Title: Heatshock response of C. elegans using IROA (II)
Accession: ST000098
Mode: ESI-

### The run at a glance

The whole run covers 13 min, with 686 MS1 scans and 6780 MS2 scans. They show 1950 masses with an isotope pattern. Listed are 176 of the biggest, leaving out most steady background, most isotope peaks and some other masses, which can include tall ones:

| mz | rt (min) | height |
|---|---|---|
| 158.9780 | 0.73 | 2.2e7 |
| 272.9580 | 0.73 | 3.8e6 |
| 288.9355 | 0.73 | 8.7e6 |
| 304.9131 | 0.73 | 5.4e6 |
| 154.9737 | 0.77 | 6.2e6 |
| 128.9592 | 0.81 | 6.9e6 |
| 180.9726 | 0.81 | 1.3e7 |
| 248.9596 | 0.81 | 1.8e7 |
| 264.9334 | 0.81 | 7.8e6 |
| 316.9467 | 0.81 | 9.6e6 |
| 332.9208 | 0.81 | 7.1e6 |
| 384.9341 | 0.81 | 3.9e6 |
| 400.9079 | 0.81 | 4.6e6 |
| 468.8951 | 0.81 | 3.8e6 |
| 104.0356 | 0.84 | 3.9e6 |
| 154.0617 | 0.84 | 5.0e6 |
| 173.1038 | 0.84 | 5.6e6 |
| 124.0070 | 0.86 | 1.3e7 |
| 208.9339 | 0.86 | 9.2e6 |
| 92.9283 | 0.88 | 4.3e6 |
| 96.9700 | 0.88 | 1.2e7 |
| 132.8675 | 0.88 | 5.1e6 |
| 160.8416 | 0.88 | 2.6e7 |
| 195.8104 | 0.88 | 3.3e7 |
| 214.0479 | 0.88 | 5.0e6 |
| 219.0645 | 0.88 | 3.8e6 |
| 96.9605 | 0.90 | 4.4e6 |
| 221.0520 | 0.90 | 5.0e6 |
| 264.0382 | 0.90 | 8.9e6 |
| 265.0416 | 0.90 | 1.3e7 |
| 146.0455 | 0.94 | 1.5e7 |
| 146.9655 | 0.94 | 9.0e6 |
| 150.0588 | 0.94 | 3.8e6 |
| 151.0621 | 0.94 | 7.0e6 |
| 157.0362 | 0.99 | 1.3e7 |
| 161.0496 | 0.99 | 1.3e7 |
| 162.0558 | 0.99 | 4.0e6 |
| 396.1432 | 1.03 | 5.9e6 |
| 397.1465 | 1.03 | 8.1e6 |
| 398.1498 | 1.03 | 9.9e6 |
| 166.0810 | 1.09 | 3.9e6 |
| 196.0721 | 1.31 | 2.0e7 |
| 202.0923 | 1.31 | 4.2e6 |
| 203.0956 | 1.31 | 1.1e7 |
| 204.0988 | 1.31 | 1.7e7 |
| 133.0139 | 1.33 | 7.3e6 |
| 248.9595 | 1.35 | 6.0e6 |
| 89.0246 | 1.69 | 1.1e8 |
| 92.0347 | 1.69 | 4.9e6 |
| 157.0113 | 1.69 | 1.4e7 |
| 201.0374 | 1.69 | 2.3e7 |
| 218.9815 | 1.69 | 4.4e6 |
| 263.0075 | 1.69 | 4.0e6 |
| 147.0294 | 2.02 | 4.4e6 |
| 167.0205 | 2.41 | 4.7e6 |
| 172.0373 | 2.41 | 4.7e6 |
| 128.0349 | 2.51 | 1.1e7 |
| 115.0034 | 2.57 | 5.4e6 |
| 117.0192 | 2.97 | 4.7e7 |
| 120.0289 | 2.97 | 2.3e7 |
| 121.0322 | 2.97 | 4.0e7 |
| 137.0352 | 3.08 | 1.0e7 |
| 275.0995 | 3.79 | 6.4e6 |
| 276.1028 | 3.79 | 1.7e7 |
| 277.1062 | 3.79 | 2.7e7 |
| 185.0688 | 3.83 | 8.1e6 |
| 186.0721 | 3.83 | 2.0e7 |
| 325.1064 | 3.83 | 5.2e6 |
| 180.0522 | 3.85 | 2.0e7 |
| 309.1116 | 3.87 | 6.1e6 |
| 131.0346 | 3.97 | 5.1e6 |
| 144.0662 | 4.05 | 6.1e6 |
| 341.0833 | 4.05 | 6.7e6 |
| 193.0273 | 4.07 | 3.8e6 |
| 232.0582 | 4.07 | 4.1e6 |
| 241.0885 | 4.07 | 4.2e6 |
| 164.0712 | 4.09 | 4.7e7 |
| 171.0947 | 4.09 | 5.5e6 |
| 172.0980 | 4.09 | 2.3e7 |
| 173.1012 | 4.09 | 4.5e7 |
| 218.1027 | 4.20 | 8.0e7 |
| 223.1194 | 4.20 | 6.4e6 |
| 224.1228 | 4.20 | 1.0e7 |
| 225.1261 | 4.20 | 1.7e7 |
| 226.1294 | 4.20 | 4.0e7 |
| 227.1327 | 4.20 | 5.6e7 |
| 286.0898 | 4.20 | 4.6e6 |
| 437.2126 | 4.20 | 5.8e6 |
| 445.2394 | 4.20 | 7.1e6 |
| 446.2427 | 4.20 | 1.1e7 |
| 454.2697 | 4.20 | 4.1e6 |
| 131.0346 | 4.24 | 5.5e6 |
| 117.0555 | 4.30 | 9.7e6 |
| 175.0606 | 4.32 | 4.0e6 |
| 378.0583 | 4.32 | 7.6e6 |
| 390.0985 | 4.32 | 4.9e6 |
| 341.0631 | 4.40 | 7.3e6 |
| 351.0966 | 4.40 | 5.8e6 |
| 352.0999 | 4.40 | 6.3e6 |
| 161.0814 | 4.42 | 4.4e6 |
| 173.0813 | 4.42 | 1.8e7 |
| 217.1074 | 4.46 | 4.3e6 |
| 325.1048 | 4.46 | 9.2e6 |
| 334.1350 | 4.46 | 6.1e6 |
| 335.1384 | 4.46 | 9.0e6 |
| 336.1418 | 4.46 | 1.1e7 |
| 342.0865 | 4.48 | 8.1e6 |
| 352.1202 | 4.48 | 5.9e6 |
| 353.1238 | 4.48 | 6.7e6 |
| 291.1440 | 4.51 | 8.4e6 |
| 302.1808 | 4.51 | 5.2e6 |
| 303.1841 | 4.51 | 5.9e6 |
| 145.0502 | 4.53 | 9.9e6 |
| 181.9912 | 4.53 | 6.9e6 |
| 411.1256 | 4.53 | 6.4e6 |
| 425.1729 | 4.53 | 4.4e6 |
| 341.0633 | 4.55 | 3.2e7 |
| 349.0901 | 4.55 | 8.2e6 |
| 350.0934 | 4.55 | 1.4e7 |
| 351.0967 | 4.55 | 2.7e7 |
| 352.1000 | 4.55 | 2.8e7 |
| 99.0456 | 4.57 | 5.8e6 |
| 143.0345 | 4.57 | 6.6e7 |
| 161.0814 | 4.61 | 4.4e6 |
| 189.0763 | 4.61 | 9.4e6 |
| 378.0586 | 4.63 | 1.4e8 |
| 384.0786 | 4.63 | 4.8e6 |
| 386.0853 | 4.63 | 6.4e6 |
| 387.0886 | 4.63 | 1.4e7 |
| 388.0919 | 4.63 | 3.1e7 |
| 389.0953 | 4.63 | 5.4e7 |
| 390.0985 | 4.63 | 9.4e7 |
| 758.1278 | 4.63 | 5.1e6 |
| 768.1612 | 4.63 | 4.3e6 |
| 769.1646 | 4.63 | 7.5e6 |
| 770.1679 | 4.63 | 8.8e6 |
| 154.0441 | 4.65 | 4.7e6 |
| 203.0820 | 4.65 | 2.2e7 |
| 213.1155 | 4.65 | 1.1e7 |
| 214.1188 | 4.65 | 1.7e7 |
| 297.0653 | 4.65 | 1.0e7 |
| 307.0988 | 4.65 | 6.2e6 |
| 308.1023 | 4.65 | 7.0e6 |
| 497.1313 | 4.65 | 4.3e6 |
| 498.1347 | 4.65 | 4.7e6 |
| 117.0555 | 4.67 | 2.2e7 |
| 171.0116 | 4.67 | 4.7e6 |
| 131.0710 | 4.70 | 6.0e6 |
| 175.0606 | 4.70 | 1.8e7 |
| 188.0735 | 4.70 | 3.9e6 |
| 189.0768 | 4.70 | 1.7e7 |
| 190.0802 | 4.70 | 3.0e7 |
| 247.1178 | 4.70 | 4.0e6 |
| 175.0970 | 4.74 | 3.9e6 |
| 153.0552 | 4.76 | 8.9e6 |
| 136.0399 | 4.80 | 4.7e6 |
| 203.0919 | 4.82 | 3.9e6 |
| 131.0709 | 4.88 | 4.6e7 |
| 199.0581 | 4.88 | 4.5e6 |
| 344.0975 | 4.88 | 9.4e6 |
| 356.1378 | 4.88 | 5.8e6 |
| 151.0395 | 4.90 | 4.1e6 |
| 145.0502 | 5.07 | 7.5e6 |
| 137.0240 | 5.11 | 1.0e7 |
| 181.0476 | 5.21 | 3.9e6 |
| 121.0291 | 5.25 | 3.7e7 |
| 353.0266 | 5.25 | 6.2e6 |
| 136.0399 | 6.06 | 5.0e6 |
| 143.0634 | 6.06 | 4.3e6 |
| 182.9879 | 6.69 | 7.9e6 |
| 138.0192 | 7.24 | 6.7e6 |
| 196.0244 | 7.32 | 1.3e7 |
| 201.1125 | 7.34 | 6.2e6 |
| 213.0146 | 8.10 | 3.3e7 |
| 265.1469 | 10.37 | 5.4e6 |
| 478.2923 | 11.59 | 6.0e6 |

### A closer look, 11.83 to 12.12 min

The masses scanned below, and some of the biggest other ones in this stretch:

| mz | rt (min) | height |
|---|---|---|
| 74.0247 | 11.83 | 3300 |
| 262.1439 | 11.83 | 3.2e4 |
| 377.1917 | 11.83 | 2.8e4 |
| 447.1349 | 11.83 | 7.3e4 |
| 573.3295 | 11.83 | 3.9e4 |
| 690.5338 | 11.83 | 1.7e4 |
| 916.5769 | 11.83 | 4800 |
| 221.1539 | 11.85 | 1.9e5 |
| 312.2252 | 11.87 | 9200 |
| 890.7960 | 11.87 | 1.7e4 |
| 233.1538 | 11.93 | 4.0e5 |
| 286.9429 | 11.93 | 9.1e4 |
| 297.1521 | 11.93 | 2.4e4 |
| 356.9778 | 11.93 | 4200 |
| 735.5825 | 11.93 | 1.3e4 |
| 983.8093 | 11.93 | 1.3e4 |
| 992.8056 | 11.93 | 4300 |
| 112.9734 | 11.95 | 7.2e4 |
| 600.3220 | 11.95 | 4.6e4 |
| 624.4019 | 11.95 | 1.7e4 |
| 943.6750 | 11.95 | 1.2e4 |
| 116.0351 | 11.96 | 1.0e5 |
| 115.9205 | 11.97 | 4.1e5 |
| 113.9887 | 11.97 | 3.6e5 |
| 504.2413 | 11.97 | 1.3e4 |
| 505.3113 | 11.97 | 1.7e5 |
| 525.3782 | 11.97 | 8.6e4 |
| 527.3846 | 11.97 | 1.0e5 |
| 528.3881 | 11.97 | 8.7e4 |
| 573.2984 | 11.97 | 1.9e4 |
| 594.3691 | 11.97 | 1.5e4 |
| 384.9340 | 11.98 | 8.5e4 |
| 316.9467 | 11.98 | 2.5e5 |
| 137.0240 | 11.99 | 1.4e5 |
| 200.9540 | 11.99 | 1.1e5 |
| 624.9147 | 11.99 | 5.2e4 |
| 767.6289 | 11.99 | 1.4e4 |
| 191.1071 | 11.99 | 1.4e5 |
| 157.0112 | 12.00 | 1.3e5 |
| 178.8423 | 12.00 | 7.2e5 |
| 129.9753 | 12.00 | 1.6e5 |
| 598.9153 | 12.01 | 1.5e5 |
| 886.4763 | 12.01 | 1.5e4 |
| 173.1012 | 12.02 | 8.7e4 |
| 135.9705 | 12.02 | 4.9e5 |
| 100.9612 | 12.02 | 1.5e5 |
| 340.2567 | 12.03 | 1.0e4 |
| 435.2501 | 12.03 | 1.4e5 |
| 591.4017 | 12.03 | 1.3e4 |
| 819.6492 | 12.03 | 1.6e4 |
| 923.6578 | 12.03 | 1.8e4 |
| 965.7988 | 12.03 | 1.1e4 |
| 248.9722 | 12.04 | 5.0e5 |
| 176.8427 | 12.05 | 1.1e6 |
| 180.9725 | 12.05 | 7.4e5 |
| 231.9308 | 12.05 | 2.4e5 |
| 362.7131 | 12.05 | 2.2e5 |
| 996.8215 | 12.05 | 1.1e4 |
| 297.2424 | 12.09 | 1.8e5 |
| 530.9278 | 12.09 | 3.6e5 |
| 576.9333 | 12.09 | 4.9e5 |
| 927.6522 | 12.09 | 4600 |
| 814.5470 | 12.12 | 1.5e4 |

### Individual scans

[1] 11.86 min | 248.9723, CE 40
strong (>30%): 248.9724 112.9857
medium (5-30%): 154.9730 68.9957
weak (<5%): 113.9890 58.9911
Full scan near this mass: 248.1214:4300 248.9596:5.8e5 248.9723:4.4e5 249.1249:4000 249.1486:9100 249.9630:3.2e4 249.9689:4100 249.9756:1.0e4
Likely inorganic or metal-containing ion. (p = 0.80) The spectrum may be mixed.

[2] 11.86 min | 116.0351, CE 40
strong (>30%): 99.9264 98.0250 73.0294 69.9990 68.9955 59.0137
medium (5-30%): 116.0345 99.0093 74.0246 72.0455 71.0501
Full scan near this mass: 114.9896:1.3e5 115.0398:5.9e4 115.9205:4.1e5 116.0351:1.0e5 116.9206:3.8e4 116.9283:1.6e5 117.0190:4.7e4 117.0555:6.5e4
Ion formula C4H6NO3-; adduct and structure open. (p = 0.93) The spectrum may be mixed.
Annotated peaks:
- 116.0345: precursor
- 99.0093: C4H3O3-
- 98.0250: C4H4NO2-
- 74.0246: C2H4NO2-
- 73.0294: C3H5O2-
- 72.0455: C3H6NO-
- 59.0137: C2H3O2-

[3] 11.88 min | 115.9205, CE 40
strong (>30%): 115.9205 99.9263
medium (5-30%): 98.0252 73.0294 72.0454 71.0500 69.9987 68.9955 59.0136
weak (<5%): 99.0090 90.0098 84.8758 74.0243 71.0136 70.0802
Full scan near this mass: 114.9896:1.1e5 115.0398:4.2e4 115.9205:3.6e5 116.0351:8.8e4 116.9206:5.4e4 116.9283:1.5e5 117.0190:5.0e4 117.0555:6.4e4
Not annotated.

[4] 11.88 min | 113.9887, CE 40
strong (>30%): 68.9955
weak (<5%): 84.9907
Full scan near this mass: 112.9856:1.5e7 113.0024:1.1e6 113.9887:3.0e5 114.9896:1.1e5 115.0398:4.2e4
Likely Trifluoroacetic acid, O=C(O)C(F)(F)F (C2HF3O2, [M-H]-). What was isolated is the M+1 isotope of that ion. (p = 0.77)

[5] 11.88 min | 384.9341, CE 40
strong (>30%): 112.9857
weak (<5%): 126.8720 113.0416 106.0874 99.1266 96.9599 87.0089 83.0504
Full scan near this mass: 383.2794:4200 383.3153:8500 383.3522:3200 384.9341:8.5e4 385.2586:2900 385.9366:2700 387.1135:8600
Likely inorganic or metal-containing ion. (p = 0.65)

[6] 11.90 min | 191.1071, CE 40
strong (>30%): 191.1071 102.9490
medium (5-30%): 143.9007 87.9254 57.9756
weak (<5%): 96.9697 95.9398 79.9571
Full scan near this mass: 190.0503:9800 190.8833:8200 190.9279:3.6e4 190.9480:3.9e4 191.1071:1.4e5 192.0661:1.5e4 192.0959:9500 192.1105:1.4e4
Ion formula probably C12H15O2-.

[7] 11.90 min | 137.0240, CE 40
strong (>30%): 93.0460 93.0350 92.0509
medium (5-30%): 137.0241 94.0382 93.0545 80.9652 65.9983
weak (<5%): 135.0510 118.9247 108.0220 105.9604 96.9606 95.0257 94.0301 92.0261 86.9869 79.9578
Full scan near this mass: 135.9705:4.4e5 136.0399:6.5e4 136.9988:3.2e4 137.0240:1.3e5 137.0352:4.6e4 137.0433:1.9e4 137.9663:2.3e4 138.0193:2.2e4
C7H5O3-; most likely C7H6O3 as [M-H]-. No structure assigned.

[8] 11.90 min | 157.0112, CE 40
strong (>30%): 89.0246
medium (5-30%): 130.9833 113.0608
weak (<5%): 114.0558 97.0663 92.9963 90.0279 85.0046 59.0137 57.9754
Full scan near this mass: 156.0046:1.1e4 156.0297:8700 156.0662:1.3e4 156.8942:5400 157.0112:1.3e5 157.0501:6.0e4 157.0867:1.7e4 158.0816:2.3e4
No annotation.

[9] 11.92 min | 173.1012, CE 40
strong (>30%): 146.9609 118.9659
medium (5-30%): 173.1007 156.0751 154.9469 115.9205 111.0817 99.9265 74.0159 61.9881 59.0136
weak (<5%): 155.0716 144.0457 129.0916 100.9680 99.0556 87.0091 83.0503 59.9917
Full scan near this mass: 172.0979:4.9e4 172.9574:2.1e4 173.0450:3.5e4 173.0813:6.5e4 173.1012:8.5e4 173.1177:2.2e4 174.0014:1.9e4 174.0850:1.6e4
Likely inorganic or metal-containing ion. (p = 0.80) The spectrum may be mixed.

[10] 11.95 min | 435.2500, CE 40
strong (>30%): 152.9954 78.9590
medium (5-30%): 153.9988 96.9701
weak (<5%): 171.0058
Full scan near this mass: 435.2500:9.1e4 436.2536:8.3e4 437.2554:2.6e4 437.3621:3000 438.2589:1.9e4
LPA 18:1, C21H41O7P, [M-H]- (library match).
Annotated peaks:
- 171.0058: C3H8O6P-
- 152.9954: C3H6O5P-
- 96.9701: H2O4P-
- 78.9590: O3P-

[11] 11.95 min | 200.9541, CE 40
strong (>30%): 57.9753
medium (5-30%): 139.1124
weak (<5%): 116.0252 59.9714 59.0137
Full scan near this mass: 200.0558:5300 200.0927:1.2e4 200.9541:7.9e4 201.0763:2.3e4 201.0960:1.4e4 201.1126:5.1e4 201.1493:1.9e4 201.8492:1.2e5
Likely inorganic or metal-containing ion. (p = 0.80) The spectrum may be mixed.

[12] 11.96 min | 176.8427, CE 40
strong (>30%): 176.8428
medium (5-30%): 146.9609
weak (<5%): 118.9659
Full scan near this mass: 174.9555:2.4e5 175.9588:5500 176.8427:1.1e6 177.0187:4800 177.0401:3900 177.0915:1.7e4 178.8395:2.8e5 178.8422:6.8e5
Likely inorganic or metal-containing ion. This scan alone may not settle the call. (p = 0.78)

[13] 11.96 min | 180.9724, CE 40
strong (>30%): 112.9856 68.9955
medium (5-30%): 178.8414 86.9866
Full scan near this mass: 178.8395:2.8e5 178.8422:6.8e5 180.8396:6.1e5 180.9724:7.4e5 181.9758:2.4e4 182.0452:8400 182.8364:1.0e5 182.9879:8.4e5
Likely Trifluoroacetic acid, O=C(O)C(F)(F)F (C2HF3O2, [M-H+HCOONa]-). (p = 0.75). Class: Carboxylic acids and derivatives. This ion alone may not settle the call.
Annotated peaks:
- 112.9856: C2F3O2-
- 86.9866: CHFNaO2-
- 68.9955: CF3-

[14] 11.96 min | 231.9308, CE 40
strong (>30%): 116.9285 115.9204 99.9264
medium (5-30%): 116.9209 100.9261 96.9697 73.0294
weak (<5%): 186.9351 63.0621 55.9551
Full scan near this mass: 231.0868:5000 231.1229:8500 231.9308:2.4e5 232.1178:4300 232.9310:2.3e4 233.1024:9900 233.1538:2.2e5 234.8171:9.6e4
Likely inorganic or metal-containing ion. (p = 0.80)

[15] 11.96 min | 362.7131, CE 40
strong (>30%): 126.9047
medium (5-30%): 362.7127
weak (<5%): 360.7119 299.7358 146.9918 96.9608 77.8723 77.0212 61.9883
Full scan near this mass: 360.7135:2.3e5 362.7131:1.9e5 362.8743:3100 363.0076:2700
Likely inorganic or metal-containing ion. (p = 0.80)

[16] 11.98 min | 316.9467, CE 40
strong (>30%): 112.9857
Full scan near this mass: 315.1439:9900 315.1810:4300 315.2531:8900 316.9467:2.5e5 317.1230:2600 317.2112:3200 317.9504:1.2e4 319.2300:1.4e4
Likely inorganic or metal-containing ion. (p = 0.65)

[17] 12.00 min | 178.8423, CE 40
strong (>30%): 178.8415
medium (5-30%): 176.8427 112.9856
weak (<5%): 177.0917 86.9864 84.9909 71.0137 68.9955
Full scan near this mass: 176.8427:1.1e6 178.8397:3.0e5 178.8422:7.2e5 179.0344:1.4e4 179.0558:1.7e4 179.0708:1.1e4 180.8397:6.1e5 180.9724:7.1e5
Likely inorganic or metal-containing ion. (p = 0.80)

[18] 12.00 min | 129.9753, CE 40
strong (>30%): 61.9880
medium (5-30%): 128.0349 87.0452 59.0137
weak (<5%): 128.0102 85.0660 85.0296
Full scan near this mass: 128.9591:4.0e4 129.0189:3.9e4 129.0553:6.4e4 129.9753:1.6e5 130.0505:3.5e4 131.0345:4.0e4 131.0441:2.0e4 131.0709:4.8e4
Unassigned.

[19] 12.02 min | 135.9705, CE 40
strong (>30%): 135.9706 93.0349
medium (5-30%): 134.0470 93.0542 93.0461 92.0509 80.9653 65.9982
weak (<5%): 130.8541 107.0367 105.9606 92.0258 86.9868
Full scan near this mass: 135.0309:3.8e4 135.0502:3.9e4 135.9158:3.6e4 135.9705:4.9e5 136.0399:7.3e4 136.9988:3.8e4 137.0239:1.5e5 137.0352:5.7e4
C2H2NO4S-; most likely C2H3NO4S as [M-H]-. No structure assigned.

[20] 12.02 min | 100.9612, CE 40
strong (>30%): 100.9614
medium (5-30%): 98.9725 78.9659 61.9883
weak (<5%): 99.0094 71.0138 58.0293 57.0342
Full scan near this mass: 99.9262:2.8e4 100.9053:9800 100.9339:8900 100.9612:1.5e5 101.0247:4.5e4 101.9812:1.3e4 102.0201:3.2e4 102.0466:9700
Likely inorganic or metal-containing ion. This scan alone may not settle the call. (p = 0.78)

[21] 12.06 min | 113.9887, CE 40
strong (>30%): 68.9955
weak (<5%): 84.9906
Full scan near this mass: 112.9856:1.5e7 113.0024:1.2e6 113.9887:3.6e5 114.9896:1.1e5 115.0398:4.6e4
Likely Trifluoroacetic acid, O=C(O)C(F)(F)F (C2HF3O2, [M-H]-). What was isolated is the M+1 isotope of that ion. (p = 0.77)

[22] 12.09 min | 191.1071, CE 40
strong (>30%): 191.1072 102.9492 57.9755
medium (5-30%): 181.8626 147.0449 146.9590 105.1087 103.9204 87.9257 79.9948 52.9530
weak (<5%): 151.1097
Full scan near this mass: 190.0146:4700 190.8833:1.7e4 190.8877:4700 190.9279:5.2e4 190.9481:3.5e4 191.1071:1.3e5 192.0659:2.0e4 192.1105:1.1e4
Ion formula probably C12H15O2-. The spectrum may be mixed.

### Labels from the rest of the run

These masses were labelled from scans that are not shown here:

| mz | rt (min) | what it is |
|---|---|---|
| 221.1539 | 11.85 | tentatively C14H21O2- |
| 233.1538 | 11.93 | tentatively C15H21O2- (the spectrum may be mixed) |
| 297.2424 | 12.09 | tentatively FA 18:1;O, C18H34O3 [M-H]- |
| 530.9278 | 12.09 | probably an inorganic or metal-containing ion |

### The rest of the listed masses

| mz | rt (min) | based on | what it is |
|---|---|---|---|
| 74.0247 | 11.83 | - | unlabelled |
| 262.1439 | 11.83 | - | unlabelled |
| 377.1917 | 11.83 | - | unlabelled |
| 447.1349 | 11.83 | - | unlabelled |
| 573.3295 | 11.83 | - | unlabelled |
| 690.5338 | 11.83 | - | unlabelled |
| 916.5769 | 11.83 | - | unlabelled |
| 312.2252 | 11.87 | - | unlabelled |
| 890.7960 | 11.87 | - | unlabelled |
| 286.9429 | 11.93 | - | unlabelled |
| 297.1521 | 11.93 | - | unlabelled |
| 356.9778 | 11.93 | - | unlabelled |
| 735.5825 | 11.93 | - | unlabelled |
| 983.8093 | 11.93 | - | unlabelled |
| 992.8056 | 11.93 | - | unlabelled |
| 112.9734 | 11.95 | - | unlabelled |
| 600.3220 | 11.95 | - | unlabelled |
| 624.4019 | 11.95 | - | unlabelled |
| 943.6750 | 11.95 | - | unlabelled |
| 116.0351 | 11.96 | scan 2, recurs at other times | C4H6NO3- (the spectrum may be mixed) (perhaps background, or a peak's tail) |
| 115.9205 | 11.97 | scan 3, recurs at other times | unlabelled (perhaps background, or a peak's tail) |
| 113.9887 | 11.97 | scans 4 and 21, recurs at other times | perhaps an isotope peak of C2F3O2- (perhaps background, or a peak's tail) |
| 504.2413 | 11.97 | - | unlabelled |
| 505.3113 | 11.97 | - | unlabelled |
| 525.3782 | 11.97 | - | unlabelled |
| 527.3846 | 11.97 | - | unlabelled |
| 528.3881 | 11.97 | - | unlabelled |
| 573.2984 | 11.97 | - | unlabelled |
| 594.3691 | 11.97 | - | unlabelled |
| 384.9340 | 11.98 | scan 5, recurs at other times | probably an inorganic or metal-containing ion (perhaps background, or a peak's tail) |
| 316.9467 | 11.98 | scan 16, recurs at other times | probably an inorganic or metal-containing ion (perhaps background, or a peak's tail) |
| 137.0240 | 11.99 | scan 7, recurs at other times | probably C7H6O3 [M-H]- (perhaps background, or a peak's tail) |
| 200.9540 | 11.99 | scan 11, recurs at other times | probably an inorganic or metal-containing ion (perhaps background, or a peak's tail) |
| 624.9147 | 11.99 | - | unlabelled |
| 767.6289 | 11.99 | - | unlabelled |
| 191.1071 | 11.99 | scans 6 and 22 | tentatively C12H15O2- |
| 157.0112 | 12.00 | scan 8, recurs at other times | unlabelled (perhaps background, or a peak's tail) |
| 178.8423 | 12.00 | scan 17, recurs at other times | probably an inorganic or metal-containing ion (perhaps background, or a peak's tail) |
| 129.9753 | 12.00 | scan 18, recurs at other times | unlabelled (perhaps background, or a peak's tail) |
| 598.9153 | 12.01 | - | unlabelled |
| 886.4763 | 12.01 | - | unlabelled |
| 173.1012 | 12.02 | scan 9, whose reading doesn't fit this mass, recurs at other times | unlabelled (perhaps background, or a peak's tail) |
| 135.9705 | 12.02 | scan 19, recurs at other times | probably C2H3NO4S [M-H]- (perhaps background, or a peak's tail) |
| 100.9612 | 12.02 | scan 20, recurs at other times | probably an inorganic or metal-containing ion (perhaps background, or a peak's tail) |
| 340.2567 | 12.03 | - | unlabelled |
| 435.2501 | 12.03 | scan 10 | putatively LPA 18:1, C21H41O7P [M-H]- |
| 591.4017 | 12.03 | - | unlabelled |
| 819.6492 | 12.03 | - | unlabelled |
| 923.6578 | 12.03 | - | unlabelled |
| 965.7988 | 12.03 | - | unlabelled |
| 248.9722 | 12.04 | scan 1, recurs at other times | probably an inorganic or metal-containing ion (perhaps background, or a peak's tail) |
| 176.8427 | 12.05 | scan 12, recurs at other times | probably an inorganic or metal-containing ion (perhaps background, or a peak's tail) |
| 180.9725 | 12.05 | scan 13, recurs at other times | likely Trifluoroacetic acid, C2HF3O2 [M-H+HCOONa]-, usually a lab contaminant (perhaps background, or a peak's tail) |
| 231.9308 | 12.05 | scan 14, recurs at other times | probably an inorganic or metal-containing ion (perhaps background, or a peak's tail) |
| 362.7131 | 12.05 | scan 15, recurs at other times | probably an inorganic or metal-containing ion (perhaps background, or a peak's tail) |
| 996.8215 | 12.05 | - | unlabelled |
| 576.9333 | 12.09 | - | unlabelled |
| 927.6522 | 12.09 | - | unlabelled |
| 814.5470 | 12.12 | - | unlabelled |